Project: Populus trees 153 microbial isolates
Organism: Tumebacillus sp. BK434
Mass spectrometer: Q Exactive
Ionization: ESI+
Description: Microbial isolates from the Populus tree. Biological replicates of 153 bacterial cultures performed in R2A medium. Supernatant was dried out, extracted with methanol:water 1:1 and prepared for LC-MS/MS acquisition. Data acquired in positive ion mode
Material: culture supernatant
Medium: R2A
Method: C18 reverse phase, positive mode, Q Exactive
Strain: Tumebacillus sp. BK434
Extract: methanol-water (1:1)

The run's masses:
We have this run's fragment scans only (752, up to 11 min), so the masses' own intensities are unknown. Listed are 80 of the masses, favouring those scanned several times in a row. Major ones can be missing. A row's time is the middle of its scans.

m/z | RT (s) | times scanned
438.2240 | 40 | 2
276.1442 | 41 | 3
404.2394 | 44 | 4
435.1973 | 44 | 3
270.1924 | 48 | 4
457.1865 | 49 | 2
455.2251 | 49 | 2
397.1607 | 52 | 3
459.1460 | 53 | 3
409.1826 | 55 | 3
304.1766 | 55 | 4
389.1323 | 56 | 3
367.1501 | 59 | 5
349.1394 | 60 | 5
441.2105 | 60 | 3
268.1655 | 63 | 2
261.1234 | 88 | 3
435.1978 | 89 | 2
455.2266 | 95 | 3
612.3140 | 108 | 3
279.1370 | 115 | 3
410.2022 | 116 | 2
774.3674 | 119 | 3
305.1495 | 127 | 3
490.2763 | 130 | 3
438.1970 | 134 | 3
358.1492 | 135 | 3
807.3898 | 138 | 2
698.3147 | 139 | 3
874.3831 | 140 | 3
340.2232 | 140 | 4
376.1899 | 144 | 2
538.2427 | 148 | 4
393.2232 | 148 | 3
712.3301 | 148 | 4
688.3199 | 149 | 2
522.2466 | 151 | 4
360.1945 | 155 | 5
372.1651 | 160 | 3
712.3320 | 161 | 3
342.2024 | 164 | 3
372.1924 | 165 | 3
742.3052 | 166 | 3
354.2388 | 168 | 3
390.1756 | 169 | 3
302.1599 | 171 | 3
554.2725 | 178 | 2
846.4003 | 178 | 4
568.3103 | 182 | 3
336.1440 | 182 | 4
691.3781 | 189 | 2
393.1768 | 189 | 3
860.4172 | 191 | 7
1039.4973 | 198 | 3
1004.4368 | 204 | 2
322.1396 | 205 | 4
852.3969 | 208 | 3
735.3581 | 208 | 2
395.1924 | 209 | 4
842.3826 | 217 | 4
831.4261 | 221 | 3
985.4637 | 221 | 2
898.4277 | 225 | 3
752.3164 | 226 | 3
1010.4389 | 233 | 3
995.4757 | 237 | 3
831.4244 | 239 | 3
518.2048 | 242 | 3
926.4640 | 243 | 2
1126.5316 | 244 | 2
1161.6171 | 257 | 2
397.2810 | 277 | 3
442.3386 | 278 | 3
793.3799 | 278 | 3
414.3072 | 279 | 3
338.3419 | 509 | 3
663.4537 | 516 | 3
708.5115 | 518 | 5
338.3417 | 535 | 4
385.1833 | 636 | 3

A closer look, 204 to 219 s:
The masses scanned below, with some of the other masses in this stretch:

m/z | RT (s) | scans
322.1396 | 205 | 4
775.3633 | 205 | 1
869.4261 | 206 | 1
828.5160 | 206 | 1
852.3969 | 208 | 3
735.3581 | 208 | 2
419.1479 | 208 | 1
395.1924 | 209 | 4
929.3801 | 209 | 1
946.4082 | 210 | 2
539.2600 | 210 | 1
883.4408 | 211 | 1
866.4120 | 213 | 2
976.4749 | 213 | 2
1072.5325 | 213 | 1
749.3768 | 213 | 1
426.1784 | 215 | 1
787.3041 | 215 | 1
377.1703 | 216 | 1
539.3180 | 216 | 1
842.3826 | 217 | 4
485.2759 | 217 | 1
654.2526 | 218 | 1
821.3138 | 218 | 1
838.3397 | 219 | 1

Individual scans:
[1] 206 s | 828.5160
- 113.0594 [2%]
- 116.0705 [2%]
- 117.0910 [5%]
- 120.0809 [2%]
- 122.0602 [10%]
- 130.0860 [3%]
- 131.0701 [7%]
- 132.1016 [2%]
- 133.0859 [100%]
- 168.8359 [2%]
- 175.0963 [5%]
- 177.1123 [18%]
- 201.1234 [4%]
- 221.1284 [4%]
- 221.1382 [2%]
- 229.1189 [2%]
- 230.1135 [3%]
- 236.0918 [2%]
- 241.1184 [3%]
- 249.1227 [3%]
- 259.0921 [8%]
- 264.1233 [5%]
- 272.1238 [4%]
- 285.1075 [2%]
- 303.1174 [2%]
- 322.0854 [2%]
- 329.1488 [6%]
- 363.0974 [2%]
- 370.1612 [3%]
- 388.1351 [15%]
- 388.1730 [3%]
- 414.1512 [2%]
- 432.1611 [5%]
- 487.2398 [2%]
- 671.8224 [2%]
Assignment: Peaks explained: 177.1123 C8H17O4+, 133.0859 C6H13O3+, 131.0701 C6H11O3+. Best ion formula, uncertain: C36H78NO19+.

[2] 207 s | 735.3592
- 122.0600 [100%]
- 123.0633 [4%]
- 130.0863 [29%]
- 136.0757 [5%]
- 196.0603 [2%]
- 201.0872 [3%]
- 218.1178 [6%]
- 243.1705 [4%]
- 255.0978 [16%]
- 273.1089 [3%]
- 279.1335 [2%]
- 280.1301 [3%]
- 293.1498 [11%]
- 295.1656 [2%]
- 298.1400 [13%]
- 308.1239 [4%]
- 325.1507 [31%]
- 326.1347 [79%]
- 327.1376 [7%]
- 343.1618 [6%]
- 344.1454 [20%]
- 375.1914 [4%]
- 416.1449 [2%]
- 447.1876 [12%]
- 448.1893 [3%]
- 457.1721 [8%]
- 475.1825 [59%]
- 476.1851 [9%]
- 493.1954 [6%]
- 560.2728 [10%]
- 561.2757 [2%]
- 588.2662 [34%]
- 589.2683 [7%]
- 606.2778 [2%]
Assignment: By mass alone: 136.0757 C8H10NO+, 130.0863 C6H12NO2+, 122.0600 C7H8NO+.

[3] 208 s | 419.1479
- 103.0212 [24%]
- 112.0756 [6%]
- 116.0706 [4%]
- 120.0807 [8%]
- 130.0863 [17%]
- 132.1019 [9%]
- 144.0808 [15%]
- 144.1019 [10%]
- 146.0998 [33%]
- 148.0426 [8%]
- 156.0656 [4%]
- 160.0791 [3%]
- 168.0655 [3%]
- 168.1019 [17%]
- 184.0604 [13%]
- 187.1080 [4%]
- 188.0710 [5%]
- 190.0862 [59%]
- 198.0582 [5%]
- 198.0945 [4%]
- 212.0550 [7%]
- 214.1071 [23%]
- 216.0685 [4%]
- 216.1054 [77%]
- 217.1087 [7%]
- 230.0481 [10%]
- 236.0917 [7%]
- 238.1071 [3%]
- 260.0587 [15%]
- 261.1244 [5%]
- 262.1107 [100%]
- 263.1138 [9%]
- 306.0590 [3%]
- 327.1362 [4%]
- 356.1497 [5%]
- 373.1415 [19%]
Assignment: Formula candidates: C17H27N2O8S+ 0.78. If right, neutral C17H26N2O8S, [M+H]+. Under C17H27N2O8S+: assigned product ions: 262.1107 C11H20NO4S+, 216.1054 C10H18NO2S+, 190.0862 C11H12NO2+, 146.0998 C7H16NS+. Neutral losses: CH2O2 to 373.1415.

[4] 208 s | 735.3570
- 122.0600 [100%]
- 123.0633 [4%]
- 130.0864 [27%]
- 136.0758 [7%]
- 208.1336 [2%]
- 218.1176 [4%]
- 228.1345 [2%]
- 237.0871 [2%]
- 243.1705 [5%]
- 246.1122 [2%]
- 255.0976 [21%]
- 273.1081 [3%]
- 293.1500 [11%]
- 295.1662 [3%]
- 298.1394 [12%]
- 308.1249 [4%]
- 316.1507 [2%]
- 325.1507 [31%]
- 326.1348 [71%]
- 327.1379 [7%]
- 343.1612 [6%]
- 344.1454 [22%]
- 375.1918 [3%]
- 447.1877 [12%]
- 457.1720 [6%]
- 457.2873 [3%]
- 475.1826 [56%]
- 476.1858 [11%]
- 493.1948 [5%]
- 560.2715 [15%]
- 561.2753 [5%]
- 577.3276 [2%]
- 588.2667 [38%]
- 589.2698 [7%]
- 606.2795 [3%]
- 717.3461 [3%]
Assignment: By mass alone: 136.0758 C8H10NO+, 130.0864 C6H12NO2+, 122.0600 C7H8NO+.

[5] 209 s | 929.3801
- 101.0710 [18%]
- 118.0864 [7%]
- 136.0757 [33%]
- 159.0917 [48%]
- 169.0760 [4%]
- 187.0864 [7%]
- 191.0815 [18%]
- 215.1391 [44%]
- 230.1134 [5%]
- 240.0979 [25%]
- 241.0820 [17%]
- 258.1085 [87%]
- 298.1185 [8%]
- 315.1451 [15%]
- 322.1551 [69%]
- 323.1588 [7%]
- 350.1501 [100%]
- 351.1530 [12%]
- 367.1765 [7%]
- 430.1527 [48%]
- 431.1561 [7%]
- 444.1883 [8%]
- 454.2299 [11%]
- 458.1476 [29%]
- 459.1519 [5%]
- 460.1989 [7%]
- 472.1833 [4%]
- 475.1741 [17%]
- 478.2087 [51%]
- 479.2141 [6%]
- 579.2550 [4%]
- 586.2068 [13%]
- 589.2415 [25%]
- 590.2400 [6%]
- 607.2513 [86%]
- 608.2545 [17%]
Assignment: By mass alone: 159.0917 C10H11N2+, 136.0757 C8H10NO+, 118.0864 C5H12NO2+, 101.0710 C4H9N2O+. Often a marker: 159.0917 (tryptophan immonium), 136.0757 (tyrosine immonium); isomers are possible.

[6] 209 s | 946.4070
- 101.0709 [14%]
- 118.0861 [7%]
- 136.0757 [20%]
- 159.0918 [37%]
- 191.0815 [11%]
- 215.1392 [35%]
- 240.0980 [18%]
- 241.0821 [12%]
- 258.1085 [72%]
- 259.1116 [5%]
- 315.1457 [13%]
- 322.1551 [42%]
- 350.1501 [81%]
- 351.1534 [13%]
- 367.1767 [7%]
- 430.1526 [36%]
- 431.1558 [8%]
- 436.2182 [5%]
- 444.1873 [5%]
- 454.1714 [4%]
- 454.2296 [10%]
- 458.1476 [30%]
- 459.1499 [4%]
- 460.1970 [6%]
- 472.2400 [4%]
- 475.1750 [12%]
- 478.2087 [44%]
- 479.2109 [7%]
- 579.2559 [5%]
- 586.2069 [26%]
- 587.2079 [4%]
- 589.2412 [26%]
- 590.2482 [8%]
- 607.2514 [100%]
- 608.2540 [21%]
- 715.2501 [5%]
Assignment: By mass alone: 159.0918 C10H11N2+, 136.0757 C8H10NO+, 118.0861 C5H12NO2+, 101.0709 C4H9N2O+. Often a marker: 159.0918 (tryptophan immonium), 136.0757 (tyrosine immonium); isomers are possible.

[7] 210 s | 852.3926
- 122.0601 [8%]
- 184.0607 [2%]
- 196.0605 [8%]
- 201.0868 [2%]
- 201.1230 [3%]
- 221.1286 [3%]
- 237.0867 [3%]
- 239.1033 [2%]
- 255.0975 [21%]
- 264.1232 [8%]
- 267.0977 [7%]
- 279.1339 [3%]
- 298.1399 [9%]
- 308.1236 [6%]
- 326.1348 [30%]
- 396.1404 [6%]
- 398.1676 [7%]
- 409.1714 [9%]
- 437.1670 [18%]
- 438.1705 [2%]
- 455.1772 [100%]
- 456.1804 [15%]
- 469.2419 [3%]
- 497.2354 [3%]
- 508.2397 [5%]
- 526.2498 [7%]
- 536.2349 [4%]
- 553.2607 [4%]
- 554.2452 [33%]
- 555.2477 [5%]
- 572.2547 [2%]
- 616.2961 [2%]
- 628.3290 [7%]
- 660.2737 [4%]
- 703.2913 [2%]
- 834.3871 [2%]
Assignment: Best ion formula, uncertain: C40H54N9O12+. This ion alone may not settle the call.

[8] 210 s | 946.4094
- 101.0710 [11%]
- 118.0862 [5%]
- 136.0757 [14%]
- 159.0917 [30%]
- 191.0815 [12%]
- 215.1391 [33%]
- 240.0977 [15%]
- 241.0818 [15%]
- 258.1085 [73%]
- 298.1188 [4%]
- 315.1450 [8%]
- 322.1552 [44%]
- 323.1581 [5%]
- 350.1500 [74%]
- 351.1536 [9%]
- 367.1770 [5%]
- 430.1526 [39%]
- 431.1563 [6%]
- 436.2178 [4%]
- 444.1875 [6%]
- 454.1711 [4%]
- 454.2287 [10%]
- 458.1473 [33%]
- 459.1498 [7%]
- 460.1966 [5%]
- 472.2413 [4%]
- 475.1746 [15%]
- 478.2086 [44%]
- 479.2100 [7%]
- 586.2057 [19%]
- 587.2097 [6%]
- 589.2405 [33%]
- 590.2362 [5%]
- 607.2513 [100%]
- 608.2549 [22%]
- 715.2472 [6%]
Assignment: By mass alone: 159.0917 C10H11N2+, 136.0757 C8H10NO+, 118.0862 C5H12NO2+, 101.0710 C4H9N2O+. Often a marker: 159.0917 (tryptophan immonium); isomers are possible.

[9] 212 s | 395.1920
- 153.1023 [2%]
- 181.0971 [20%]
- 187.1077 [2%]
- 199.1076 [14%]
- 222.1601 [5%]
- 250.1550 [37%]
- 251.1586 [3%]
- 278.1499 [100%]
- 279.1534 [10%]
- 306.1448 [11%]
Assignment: Assigned product ions: 278.1499 C14H20N3O3+, 250.1550 C13H20N3O2+. Ion C18H27N4O6+, likely [M+H]+ of C18H26N4O6; structure open.

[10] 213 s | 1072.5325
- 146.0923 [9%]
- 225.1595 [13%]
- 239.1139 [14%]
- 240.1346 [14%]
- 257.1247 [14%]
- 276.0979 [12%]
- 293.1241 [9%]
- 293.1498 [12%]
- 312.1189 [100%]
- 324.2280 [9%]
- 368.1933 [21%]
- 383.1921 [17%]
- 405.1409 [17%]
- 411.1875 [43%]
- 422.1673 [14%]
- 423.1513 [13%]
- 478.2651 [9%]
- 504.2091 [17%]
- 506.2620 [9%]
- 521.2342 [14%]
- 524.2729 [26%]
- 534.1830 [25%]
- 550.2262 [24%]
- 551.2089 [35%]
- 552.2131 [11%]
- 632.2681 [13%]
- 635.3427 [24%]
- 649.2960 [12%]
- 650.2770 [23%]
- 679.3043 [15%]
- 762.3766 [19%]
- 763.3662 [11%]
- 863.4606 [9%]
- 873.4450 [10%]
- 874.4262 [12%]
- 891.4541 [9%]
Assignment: By mass alone: 146.0923 C5H12N3O2+.

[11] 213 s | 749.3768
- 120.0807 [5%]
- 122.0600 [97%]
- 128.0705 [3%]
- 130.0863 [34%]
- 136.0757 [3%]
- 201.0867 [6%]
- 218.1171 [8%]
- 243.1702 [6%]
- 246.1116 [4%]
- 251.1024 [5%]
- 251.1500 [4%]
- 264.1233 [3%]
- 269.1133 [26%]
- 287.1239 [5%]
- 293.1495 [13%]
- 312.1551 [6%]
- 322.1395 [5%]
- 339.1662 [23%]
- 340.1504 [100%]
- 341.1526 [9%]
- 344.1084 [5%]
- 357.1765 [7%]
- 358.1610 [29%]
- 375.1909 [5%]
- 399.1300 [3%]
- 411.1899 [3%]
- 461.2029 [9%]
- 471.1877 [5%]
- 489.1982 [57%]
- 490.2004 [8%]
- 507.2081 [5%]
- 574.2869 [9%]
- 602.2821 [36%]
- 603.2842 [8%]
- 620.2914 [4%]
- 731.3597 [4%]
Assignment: By mass alone: 130.0863 C6H12NO2+, 122.0600 C7H8NO+.

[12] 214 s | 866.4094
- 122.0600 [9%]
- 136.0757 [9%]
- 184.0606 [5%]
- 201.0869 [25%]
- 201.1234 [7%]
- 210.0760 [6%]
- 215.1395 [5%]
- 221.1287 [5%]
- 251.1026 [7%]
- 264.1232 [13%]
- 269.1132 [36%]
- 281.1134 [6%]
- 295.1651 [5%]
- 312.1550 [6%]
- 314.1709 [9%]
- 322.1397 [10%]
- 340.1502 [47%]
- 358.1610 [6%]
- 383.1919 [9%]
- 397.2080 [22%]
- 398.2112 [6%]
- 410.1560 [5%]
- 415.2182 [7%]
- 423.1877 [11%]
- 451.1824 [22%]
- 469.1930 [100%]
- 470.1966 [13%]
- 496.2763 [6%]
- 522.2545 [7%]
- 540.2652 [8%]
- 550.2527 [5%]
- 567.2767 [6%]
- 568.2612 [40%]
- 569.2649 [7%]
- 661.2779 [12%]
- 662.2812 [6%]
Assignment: By mass alone: 136.0757 C8H10NO+, 122.0600 C7H8NO+.

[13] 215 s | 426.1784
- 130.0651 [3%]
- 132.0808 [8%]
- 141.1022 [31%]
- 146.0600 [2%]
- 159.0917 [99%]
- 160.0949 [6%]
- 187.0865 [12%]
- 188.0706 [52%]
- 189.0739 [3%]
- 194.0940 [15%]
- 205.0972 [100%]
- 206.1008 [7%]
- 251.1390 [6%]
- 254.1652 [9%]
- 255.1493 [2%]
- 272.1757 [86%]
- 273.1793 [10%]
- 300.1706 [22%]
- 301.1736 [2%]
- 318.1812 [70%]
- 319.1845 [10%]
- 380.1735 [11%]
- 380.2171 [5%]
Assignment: Fragments: 318.1812 C17H24N3O3+, 272.1757 C16H22N3O+, 205.0972 C11H13N2O2+, 188.0706 C11H10NO2+, 159.0917 C10H11N2+, 141.1022 C7H13N2O+. [M+H]+ of C19H28N3O6P; a weak lead is CCOP(=O)(O)NC(CC(C)C)C(=O)NC(Cc1c[nH]c2ccccc12)C(=O)O or something close to it.
Chance of each structure for C19H28N3O6P [M+H]+: CCOP(=O)(O)NC(CC(C)C)C(=O)NC(Cc1c[nH]c2ccccc12)C(=O)O (0.35); other (0.65)

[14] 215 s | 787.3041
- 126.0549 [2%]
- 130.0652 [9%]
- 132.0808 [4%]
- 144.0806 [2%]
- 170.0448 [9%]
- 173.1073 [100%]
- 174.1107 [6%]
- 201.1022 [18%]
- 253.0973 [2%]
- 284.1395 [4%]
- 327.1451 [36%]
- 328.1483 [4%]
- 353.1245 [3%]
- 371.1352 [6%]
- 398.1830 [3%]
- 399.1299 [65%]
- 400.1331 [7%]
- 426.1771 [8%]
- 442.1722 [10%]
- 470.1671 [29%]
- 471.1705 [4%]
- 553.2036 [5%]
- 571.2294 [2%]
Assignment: By mass alone: 173.1073 C11H13N2+, 130.0652 C9H8N+.

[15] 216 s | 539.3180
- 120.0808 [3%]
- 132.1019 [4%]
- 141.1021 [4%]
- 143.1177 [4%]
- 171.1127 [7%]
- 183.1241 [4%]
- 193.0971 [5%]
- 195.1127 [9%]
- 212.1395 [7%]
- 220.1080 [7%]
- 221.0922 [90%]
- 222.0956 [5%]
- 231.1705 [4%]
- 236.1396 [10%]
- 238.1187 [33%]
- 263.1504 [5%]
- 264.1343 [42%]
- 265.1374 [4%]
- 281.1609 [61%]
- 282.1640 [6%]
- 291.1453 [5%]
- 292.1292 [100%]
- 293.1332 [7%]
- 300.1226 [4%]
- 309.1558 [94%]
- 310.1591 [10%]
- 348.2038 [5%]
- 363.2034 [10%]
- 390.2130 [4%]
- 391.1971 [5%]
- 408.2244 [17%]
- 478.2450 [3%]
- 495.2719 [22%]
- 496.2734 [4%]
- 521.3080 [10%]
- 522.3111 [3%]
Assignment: Assigned product ions: 309.1558 C14H21N4O4+, 292.1292 C14H18N3O4+, 281.1609 C13H21N4O3+, 264.1343 C13H18N3O3+, 238.1187 C11H16N3O3+, 221.0922 C11H13N2O3+. Best ion formula, uncertain: C25H43N6O7+.

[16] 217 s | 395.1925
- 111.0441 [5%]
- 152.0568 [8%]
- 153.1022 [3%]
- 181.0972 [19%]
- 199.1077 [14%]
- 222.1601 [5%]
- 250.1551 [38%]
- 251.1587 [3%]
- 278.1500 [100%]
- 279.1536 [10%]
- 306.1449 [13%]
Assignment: Fragments: 278.1500 C14H20N3O3+, 250.1551 C13H20N3O2+, 199.1077 C9H15N2O3+, 181.0972 C9H13N2O2+. Ion C18H27N4O6+, likely [M+H]+ of C18H26N4O6; structure open.

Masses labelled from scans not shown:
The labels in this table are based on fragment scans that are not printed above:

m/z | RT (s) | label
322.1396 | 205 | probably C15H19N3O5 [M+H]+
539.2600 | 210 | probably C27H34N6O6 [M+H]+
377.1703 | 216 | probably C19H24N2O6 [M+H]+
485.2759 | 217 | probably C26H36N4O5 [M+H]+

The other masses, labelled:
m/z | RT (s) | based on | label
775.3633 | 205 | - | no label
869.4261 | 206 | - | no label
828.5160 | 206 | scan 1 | tentatively C36H78NO19+
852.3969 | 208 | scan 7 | tentatively C40H54N9O12+
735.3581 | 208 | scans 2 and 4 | no label
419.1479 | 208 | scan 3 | no label
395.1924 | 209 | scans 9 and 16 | probably C18H26N4O6 [M+H]+
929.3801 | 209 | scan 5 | no label
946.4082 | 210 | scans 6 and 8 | no label
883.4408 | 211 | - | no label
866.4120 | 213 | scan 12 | no label
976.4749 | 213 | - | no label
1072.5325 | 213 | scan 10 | no label
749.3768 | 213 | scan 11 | no label
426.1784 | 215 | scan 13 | tentatively CCOP(=O)(O)NC(CC(C)C)C(=O)NC(Cc1c[nH]c2ccccc12)C(=O)O or an isomer, C19H28N3O6P [M+H]+
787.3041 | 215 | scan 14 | no label
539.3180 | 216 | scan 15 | tentatively C25H43N6O7+
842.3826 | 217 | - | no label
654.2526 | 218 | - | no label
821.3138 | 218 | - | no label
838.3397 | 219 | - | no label